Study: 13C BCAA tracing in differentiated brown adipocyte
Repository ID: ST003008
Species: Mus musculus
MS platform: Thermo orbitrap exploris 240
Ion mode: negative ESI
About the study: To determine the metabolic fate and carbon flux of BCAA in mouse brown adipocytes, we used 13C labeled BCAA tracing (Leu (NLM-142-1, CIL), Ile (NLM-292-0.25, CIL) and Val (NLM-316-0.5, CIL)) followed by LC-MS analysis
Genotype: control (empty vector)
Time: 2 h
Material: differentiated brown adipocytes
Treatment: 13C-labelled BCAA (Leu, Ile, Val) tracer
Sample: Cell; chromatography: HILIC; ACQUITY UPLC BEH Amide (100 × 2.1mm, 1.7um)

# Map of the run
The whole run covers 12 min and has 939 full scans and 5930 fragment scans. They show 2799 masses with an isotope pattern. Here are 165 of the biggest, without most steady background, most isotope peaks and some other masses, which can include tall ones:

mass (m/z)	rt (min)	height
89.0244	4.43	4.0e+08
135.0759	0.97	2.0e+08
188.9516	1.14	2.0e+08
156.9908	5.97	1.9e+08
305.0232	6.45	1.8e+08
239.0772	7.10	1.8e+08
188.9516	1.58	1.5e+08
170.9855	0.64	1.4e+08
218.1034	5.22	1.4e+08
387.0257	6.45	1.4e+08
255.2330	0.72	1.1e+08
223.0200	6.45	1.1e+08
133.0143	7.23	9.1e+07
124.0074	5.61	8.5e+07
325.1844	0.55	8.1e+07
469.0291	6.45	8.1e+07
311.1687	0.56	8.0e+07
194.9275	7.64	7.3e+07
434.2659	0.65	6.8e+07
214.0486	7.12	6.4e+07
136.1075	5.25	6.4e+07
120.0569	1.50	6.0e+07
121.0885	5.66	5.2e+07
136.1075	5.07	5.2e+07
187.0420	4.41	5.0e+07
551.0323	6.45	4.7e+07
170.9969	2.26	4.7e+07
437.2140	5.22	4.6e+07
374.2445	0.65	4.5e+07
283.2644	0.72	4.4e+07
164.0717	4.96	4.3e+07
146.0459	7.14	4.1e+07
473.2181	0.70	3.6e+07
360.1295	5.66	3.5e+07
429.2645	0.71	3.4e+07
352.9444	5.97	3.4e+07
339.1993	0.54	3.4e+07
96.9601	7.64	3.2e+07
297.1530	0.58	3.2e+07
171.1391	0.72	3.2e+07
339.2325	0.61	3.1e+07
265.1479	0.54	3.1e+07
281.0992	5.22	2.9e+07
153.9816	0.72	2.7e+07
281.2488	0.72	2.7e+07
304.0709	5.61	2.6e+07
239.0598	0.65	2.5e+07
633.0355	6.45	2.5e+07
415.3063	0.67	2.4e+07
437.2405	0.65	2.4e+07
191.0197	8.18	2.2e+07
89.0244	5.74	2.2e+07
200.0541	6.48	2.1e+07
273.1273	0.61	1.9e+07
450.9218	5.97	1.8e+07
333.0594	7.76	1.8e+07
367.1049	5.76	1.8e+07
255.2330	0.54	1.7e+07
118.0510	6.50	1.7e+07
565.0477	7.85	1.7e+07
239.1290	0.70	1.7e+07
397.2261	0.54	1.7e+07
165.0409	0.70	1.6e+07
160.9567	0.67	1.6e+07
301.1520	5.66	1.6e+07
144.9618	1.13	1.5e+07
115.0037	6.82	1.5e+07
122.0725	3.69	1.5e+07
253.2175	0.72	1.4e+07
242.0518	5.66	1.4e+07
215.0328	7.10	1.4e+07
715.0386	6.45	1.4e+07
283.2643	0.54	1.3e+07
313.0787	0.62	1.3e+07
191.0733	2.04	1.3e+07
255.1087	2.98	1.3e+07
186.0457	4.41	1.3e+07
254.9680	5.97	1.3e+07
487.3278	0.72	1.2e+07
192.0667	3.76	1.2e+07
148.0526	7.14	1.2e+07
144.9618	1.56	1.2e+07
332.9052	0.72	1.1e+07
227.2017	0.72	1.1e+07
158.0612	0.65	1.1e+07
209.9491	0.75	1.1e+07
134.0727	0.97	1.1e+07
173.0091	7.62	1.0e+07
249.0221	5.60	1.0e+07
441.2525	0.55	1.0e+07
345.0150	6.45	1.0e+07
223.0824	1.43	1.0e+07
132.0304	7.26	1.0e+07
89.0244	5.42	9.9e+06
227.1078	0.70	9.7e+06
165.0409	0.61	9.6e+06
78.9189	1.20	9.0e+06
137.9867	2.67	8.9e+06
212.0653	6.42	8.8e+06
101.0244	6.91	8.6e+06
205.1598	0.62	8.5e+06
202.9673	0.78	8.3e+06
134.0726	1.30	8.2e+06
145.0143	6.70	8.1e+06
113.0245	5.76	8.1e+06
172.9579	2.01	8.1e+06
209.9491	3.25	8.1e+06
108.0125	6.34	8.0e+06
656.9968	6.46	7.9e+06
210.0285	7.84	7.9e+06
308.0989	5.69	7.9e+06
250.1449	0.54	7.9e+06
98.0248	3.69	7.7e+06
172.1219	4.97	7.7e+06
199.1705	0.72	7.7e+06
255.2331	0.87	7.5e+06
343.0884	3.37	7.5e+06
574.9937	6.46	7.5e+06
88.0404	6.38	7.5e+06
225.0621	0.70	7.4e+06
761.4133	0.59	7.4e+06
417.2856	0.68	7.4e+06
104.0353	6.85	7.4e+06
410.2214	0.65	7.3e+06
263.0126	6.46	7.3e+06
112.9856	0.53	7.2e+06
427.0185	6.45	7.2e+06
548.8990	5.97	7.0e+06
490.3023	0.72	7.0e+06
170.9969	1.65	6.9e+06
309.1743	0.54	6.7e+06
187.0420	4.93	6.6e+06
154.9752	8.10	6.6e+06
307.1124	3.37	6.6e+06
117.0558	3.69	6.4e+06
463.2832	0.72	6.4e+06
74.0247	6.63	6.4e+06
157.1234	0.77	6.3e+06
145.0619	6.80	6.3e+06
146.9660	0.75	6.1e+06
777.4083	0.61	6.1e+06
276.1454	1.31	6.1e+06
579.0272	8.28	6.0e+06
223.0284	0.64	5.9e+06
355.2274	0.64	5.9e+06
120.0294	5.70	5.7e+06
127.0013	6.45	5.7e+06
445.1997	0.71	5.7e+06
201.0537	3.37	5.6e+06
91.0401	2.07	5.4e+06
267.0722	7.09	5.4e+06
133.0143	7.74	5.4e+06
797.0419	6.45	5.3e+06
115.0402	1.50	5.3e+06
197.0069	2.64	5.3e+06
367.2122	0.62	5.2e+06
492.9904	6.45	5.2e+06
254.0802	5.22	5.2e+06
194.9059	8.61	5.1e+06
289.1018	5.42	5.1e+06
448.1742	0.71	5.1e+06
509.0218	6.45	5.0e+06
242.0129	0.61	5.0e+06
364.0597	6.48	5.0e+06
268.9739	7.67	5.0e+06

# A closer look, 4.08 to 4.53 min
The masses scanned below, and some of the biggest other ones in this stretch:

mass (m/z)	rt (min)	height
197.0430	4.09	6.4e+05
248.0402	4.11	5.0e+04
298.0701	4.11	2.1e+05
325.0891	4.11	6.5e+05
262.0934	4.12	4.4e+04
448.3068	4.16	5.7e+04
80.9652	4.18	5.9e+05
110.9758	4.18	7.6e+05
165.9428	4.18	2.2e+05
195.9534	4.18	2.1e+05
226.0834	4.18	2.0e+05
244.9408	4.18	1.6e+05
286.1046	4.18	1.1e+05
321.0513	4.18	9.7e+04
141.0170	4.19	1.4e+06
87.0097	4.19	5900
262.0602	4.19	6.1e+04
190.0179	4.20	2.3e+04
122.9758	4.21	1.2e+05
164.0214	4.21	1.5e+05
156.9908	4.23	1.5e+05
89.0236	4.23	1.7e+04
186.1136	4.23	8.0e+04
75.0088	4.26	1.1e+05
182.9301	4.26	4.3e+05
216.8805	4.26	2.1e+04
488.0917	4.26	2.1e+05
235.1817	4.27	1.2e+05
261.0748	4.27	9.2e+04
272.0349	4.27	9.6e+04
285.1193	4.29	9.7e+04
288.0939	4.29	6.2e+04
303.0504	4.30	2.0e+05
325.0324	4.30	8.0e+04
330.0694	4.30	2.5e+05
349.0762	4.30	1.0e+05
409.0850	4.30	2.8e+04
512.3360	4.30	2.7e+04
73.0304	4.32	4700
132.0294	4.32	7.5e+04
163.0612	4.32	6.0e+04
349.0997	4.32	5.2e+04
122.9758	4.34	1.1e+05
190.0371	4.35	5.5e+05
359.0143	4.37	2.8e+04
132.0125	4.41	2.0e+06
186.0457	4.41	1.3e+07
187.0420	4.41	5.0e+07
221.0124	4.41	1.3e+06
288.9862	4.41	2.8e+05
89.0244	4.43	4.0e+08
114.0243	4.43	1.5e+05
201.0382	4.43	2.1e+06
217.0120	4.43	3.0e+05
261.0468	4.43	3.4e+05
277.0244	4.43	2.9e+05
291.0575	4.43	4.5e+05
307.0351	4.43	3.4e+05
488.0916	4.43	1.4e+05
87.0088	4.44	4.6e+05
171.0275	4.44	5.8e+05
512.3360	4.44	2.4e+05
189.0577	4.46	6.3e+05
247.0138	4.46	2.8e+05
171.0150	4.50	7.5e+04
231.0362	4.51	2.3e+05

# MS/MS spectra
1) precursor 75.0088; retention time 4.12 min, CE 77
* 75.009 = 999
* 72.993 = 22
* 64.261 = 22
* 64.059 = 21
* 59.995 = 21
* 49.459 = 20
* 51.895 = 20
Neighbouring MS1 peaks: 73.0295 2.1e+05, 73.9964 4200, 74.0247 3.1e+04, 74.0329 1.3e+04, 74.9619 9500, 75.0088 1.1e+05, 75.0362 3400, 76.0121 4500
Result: C2H3O3-; most likely C2H4O3 as [M-H]-. No structure assigned.

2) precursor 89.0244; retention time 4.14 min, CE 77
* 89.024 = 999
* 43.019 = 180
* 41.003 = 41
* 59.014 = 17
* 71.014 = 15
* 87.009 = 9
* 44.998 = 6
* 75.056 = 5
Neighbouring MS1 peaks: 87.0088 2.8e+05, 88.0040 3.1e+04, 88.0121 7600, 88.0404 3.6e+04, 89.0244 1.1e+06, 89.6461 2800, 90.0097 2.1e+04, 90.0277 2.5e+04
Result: Composition C3H5O3-; not identified further. Estimated probability 1.00.
Annotated peaks: 41.003: C2HO- (CH4O2 lost); 43.019: C2H3O- (CH2O2 lost); 59.014: C2H3O2- (CH2O lost); 71.014: C3H3O2- (H2O lost); 89.024: precursor

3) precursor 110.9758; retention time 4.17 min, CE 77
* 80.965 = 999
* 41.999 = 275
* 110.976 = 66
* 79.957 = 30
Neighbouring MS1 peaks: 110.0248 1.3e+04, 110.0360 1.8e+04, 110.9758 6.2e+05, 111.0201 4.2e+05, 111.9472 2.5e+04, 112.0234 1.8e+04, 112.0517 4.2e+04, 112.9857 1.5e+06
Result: [M-H]- of CH4O4S, probably Hydroxymethanesulfonic acid, O=S(=O)(O)CO. Estimated probability 0.78. Likely class: Organic sulfonic acids and derivatives.
Structure candidates for CH4O4S [M-H]-, most likely first: Hydroxymethanesulfonic acid, O=S(=O)(O)CO, p=0.78; none of these, p=0.22
Annotated peaks: 80.965: HO3S- (CH2O lost); 110.976: precursor

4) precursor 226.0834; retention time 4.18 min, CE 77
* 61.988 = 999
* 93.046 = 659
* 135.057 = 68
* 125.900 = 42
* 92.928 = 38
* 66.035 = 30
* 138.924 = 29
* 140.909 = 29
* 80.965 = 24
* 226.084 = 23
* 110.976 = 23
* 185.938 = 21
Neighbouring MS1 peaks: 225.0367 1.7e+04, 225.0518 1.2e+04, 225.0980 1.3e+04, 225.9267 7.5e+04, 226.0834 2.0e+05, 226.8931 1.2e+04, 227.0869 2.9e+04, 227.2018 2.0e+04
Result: Composition C9H12N3O4-; not identified further. Estimated probability 1.00.
Annotated peaks: 93.046: C5H5N2-; 135.057: C7H7N2O- (C2H5NO3 lost); 226.084: precursor

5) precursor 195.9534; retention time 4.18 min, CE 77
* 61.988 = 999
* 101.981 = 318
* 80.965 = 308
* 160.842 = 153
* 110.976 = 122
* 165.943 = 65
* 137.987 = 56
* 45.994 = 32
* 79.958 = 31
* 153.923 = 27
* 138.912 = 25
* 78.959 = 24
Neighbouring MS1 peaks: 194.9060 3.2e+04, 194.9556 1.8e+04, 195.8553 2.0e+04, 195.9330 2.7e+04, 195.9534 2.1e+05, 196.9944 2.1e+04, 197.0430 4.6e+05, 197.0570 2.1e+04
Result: Reads as inorganic or metal-containing ion. Estimated probability 0.80.

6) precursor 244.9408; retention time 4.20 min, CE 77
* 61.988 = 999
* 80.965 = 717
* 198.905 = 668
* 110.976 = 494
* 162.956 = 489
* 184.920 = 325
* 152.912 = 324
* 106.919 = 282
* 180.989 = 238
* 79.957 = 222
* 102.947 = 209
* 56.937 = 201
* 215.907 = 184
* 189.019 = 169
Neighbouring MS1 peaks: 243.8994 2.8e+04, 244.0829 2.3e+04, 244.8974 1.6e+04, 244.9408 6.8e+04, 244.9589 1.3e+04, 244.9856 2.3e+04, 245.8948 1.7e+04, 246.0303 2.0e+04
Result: Appears at about the same time as scan 3, and together they fit one molecule, CH4O4S, as [M-H]- there and [2M+Na-2H]- here. Going by this scan only: Reads as inorganic or metal-containing ion. Estimated probability 0.80.

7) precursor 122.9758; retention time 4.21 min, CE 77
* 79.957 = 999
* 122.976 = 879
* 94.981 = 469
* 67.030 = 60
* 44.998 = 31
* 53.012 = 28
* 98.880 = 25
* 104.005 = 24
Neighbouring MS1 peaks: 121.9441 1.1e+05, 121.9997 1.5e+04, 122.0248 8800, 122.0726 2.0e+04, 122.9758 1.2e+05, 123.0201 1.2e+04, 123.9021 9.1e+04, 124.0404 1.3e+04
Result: C2H3O4S-; most likely C2H4O4S as [M-H]-. No structure assigned. Estimated probability 0.99. Likely class: Organic sulfonic acids and derivatives.
Structure candidates for C2H4O4S [M-H]-, most likely first: Sulfoacetaldehyde, O=CCS(=O)(=O)O, p=0.48; oxirane-2-sulfonic acid, O=S(=O)(O)C1CO1, p=0.04; none of these, p=0.48
Annotated peaks: 94.981: CH3O3S- (CO lost); 122.976: precursor

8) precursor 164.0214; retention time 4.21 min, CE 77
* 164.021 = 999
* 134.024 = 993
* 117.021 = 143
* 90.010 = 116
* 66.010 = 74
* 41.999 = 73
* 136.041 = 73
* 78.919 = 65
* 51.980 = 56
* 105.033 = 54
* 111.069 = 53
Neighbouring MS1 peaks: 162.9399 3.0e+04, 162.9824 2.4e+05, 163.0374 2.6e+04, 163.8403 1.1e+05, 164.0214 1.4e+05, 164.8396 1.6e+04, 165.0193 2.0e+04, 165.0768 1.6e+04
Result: Composition C5H2N5O2-; not identified further. The spectrum may be mixed.

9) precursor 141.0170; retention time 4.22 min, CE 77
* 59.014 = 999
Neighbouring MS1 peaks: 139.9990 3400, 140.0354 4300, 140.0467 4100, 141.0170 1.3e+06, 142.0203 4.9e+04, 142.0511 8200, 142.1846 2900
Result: Composition C4H6NaO4-; not identified further. Another ion of the same compound would help confirm this. Estimated probability 0.92.
Annotated peaks: 59.014: C2H3O2- (C2H3NaO2 lost)

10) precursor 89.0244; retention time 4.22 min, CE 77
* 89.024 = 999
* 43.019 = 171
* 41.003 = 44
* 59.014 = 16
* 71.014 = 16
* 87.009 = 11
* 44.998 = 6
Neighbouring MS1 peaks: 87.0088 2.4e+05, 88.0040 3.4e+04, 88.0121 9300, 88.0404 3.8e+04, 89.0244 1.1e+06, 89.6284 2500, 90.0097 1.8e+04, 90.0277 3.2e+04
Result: Composition C3H5O3-; not identified further. Estimated probability 1.00.
Annotated peaks: 41.003: C2HO- (CH4O2 lost); 43.019: C2H3O- (CH2O2 lost); 59.014: C2H3O2- (CH2O lost); 71.014: C3H3O2- (H2O lost); 89.024: precursor

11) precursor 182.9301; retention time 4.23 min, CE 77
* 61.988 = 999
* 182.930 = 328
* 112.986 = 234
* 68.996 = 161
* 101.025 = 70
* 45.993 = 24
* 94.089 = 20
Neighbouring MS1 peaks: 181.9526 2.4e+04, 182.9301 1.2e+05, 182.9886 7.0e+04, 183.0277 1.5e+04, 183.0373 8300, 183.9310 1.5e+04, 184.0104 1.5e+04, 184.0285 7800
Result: Reads as inorganic or metal-containing ion. Estimated probability 0.80.

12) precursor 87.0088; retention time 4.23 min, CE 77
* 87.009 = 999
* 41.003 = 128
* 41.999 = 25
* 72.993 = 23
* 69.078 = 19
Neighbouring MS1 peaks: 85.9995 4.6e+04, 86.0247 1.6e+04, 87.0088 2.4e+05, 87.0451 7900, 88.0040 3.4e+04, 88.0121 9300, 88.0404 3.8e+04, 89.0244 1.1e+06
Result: Composition C3H3O3-; not identified further. Estimated probability 1.00.
Annotated peaks: 41.003: C2HO- (CH2O2 lost); 72.993: C2HO3- (CH2 lost); 87.009: precursor

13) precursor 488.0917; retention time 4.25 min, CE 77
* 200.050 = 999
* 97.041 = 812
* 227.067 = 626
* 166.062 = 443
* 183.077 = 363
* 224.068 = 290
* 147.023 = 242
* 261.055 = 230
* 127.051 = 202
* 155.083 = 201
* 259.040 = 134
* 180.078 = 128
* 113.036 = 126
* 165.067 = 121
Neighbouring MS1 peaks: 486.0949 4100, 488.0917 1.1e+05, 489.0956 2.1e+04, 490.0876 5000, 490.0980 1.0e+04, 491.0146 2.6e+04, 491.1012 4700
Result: Small ions: 155.083 C7H11N2O2-, 127.051 C5H7N2O2-, 113.036 C4H5N2O2-, 97.041 C4H5N2O-. Tentative formulas, best first: C17H22N5O8S2- 0.29. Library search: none.

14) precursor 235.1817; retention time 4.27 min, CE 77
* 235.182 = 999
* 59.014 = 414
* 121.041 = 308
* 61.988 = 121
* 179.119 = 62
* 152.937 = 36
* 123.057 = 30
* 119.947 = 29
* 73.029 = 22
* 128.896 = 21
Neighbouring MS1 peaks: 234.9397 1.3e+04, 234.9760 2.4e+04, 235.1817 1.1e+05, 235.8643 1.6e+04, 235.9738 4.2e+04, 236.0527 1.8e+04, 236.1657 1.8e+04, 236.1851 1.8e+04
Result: Precursor loses C4H8 to 179.119. Small ions: 123.057 C6H7N2O-. Formula: undetermined. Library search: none.

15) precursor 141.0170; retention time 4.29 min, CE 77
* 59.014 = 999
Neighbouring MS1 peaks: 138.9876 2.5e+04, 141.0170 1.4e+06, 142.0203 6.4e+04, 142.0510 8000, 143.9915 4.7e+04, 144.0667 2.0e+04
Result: C4H6NaO4-; most likely C4H8O4 as [M+Na-2H]-. No structure assigned. Another ion of the same compound would help confirm this. Estimated probability 0.93.
Annotated peaks: 59.014: C2H3O2- (C2H3NaO2 lost)

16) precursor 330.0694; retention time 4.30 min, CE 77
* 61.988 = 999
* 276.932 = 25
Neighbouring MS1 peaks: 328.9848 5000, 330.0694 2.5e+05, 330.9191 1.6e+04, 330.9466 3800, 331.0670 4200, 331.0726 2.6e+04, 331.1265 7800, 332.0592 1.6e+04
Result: Formula: undetermined. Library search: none.

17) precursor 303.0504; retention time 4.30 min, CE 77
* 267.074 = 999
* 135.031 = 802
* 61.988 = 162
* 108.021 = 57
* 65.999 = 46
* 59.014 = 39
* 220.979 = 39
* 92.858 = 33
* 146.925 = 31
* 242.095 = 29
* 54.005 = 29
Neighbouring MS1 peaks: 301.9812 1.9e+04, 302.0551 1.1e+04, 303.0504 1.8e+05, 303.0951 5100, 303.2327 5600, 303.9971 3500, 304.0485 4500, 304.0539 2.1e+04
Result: Composition C10H12ClN4O5-; not identified further. Estimated probability 1.00.
Annotated peaks: 65.999: C3NO-; 108.021: C4H2N3O-; 135.031: C5H3N4O-; 267.074: C10H11N4O5- (HCl lost)

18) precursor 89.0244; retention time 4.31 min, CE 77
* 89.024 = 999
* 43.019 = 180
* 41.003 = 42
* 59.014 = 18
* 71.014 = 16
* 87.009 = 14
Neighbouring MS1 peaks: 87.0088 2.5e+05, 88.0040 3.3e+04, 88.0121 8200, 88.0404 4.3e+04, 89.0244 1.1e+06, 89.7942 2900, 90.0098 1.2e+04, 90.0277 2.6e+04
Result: Composition C3H5O3-; not identified further. Estimated probability 1.00.
Annotated peaks: 41.003: C2HO- (CH4O2 lost); 43.019: C2H3O- (CH2O2 lost); 59.014: C2H3O2- (CH2O lost); 71.014: C3H3O2- (H2O lost); 89.024: precursor

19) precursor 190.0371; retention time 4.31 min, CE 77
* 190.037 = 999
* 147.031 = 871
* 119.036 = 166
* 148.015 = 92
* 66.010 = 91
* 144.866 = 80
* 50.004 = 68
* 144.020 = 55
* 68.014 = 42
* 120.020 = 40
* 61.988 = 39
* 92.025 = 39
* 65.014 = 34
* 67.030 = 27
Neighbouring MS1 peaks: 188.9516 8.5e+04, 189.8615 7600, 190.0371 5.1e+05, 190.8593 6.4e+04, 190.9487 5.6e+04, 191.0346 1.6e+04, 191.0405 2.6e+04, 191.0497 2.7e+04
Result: Composition C7H4N5O2-; not identified further. Estimated probability 1.00. Likely class: Pteridines and derivatives.
Annotated peaks: 50.004: C3N-; 68.014: C3H2NO-; 92.025: C4H2N3- (C3H2N2O2 lost); 119.036: C5H3N4- (C2HNO2 lost); 190.037: precursor

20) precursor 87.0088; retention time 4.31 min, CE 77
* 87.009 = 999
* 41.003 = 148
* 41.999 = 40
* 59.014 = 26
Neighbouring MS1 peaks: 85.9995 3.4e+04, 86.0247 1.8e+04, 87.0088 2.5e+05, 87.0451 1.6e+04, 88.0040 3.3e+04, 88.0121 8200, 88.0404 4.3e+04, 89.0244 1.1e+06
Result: Composition C3H3O3-; not identified further. Estimated probability 1.00.
Annotated peaks: 41.003: C2HO- (CH2O2 lost); 59.014: C2H3O2- (CO lost); 87.009: precursor

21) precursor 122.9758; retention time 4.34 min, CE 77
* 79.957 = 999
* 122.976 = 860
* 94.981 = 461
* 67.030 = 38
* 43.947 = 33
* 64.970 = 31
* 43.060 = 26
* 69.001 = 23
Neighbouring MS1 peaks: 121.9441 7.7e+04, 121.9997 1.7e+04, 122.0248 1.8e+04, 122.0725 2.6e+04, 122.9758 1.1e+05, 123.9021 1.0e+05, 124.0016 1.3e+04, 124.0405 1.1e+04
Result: C2H3O4S-; most likely C2H4O4S as [M-H]-. No structure assigned. Estimated probability 0.99. Likely class: Organic sulfonic acids and derivatives.
Structure candidates for C2H4O4S [M-H]-, most likely first: Sulfoacetaldehyde, O=CCS(=O)(=O)O, p=0.48; oxirane-2-sulfonic acid, O=S(=O)(O)C1CO1, p=0.04; none of these, p=0.48
Annotated peaks: 94.981: CH3O3S- (CO lost); 122.976: precursor

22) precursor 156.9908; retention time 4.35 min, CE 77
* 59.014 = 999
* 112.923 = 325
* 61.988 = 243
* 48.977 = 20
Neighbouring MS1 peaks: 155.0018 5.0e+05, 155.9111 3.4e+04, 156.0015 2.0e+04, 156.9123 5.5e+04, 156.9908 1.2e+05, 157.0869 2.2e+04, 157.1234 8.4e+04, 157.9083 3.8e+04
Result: Precursor loses H3PO4 to 59.014. Small ions: 59.014 C2H3O2-. Formula: undetermined. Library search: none. The spectrum may be mixed.

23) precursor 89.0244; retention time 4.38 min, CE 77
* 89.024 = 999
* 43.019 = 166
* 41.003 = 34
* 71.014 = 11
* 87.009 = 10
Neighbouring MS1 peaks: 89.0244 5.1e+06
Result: Composition C3H5O3-; not identified further. Estimated probability 1.00.
Annotated peaks: 41.003: C2HO- (CH4O2 lost); 43.019: C2H3O- (CH2O2 lost); 71.014: C3H3O2- (H2O lost); 89.024: precursor

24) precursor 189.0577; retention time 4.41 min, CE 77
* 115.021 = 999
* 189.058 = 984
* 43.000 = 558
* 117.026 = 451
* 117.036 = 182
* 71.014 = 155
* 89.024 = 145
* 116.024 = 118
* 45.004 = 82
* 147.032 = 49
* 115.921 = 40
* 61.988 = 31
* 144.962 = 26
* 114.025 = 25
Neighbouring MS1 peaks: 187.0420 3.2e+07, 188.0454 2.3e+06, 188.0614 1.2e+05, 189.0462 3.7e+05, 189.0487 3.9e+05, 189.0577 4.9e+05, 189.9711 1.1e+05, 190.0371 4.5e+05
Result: Precursor loses C6H10O4 to 43.000. Small ions: 89.024 C3H5O3-, 71.014 C3H3O2-. Formula: undetermined. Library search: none. The spectrum may be mixed.

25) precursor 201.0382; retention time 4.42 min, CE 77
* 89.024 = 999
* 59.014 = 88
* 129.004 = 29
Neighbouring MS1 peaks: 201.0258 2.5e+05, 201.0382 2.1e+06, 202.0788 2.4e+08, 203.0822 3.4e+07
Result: C6H10NaO6-; most likely C6H12O6 as [M+Na-2H]-. No structure assigned. Another ion of the same compound would help confirm this. Estimated probability 0.88.
Annotated peaks: 59.014: C2H3O2-; 89.024: C3H5O3-

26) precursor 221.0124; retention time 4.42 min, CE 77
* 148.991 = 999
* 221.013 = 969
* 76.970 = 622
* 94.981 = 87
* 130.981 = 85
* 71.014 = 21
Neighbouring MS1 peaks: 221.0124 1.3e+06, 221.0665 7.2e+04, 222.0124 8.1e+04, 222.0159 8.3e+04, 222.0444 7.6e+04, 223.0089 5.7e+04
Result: Formula only (level 4): C7H10O6S, [M-H]-.
Annotated peaks: 76.970: CHO2S-; 94.981: CH3O3S-; 130.981: C4H3O3S- (C3H6O3 lost); 148.991: C4H5O4S- (C3H4O2 lost); 221.013: precursor

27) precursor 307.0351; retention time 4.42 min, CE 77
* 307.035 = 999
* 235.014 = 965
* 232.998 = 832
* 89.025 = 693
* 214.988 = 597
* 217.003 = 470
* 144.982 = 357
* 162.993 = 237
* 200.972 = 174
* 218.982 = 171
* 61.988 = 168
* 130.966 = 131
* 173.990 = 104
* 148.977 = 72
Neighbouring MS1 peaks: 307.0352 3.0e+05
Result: Precursor loses C6H10O5 to 144.982. Tentative formulas, best first: C7H17O9P2- 0.80. Under C7H17O9P2-: peaks explained: 235.014 C4H13O7P2-, 232.998 C4H11O7P2-, 218.982 C3H9O7P2-, 217.003 C4H11O6P2-, 214.988 C4H9O6P2-, 200.972 C3H7O6P2-, 162.993 CH9O5P2-, 144.982 CH7O4P2-, 89.025 C3H5O3-. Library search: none.

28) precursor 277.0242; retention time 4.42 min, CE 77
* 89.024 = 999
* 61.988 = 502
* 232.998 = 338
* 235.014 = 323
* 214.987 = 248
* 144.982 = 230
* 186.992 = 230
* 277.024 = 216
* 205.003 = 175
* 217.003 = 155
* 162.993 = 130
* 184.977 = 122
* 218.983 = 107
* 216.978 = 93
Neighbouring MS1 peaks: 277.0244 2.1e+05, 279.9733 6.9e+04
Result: Precursor loses C2H2O to 235.014, C2H4O2 to 217.003, C5H8O4 to 144.982. Small ions: 89.024 C3H5O3-. Formula: undetermined. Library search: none.

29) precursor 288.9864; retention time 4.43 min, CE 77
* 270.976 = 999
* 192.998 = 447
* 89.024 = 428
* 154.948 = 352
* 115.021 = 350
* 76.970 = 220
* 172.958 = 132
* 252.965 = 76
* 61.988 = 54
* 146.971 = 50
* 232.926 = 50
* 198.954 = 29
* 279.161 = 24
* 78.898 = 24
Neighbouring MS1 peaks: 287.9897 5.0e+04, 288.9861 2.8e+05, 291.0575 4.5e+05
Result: Precursor loses H2O to 270.976. Small ions: 89.024 C3H5O3-. Formula: undetermined. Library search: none.

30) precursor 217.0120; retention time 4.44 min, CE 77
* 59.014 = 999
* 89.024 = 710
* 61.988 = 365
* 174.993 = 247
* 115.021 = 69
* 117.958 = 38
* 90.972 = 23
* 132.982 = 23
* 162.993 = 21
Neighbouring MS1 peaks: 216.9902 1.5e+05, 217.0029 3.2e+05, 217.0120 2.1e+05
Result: Small ions: 89.024 C3H5O3-, 59.014 C2H3O2-. Formula: undetermined. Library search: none. The spectrum may be mixed.

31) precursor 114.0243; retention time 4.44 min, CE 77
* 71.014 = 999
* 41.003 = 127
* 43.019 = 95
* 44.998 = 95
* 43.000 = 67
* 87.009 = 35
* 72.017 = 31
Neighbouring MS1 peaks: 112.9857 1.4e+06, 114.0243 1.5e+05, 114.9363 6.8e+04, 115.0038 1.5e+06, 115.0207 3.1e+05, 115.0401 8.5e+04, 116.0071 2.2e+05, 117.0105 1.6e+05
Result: Formula: undetermined. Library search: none.

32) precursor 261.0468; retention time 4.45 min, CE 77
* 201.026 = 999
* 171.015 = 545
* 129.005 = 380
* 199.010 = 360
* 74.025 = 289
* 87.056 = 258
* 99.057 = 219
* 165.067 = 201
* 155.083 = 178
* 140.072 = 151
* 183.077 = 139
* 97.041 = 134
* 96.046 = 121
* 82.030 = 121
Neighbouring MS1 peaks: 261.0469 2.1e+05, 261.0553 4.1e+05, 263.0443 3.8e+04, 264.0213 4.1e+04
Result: Precursor loses C2H4O2 to 201.026, C5H8O4 to 129.005. Small ions: 82.030 C4H4NO-, 74.025 C2H4NO2-. Formula: undetermined. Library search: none. The spectrum may be mixed.

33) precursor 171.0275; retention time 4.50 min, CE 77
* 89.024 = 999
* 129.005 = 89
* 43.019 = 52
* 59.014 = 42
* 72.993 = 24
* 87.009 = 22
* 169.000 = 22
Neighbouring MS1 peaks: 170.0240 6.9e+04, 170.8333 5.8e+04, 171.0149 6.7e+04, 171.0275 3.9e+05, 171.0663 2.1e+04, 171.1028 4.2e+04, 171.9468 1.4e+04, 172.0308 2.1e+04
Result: C5H8NaO5-; most likely C4H8O3 as [M-H+HCOONa]-. No structure assigned. Another ion of the same compound would help confirm this. Estimated probability 0.91.
Annotated peaks: 43.019: C2H3O-; 59.014: C2H3O2-; 89.024: C3H5O3- (C2H3NaO2 lost)

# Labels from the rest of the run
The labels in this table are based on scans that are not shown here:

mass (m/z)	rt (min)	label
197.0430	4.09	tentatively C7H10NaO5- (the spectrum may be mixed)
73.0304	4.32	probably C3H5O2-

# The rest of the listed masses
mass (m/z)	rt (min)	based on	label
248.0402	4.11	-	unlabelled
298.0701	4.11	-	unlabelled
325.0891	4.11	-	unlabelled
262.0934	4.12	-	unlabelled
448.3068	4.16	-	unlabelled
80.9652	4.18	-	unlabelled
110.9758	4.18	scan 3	likely Hydroxymethanesulfonic acid, CH4O4S [M-H]-
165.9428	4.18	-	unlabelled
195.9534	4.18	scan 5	probably an inorganic or metal-containing ion
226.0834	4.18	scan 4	C9H12N3O4-, which with 286.1046 and 262.0602 fits [M-H]- of C9H13N3O4
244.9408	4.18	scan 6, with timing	probably [2M+Na-2H]- of the molecule that gives 110.9758 (likely Hydroxymethanesulfonic acid)
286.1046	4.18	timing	probably [M+CH3COO]- of the molecule that gives 226.0834 (C9H13N3O4)
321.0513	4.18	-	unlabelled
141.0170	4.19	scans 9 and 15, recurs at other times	probably C4H8O4 [M+Na-2H]- (perhaps background, or a peak's tail)
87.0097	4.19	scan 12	C3H3O3-
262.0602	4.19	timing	probably [M+Cl]- of the molecule that gives 226.0834 (C9H13N3O4)
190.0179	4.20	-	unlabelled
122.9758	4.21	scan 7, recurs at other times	probably C2H4O4S [M-H]- (perhaps background, or a peak's tail)
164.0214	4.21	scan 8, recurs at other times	probably C5H2N5O2- (the spectrum may be mixed) (perhaps background, or a peak's tail)
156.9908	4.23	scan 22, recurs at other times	unlabelled (perhaps background, or a peak's tail)
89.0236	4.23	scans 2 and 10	C3H5O3-
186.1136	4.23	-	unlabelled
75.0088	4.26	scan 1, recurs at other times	probably C2H4O3 [M-H]- (perhaps background, or a peak's tail)
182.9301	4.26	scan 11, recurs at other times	probably an inorganic or metal-containing ion (perhaps background, or a peak's tail)
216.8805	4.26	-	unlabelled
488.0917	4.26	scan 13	unlabelled
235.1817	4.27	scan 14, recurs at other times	unlabelled (perhaps background, or a peak's tail)
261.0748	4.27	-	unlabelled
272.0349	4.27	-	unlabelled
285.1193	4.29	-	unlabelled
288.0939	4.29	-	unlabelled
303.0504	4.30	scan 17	C10H12ClN4O5-, which with 330.0694 and 349.0762 fits [M+Cl]- of C10H12N4O5
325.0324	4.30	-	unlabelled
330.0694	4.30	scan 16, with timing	probably [M+NO3]- of the molecule that gives 303.0504 (C10H12N4O5)
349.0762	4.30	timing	probably [M-H+CH3COONa]- of the molecule that gives 303.0504 (C10H12N4O5)
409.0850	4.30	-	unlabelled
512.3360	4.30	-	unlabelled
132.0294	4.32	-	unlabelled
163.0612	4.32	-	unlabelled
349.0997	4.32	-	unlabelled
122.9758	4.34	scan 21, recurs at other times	probably C2H4O4S [M-H]- (perhaps background, or a peak's tail)
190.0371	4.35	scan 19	C7H4N5O2-
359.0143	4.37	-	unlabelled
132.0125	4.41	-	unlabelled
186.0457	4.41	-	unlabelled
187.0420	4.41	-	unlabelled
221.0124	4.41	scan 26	probably C7H10O6S [M-H]-
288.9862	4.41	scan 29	unlabelled
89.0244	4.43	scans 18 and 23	C3H5O3-
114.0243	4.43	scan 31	unlabelled
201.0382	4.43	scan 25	probably C6H12O6 [M+Na-2H]-
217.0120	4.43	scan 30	unlabelled
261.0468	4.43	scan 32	unlabelled
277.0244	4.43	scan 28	unlabelled
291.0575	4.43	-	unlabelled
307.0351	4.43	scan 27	unlabelled
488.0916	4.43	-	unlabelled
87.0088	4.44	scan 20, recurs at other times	C3H3O3- (perhaps background, or a peak's tail)
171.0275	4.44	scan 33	probably C4H8O3 [M-H+HCOONa]-
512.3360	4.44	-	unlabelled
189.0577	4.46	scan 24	unlabelled
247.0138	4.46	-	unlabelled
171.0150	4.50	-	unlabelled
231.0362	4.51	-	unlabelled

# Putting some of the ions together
- At 4.18 min, 2 masses probably come from one molecule, likely Hydroxymethanesulfonic acid (CH4O4S): 110.9758 [M-H]- and 244.9408 [2M+Na-2H]-.
- At 4.18 min, 3 masses probably come from one molecule, C9H13N3O4: 226.0834 [M-H]-, 286.1046 [M+CH3COO]- and 262.0602 [M+Cl]-.
- At 4.30 min, 3 masses probably come from one molecule, C10H12N4O5: 303.0504 [M+Cl]-, 330.0694 [M+NO3]- and 349.0762 [M-H+CH3COONa]-.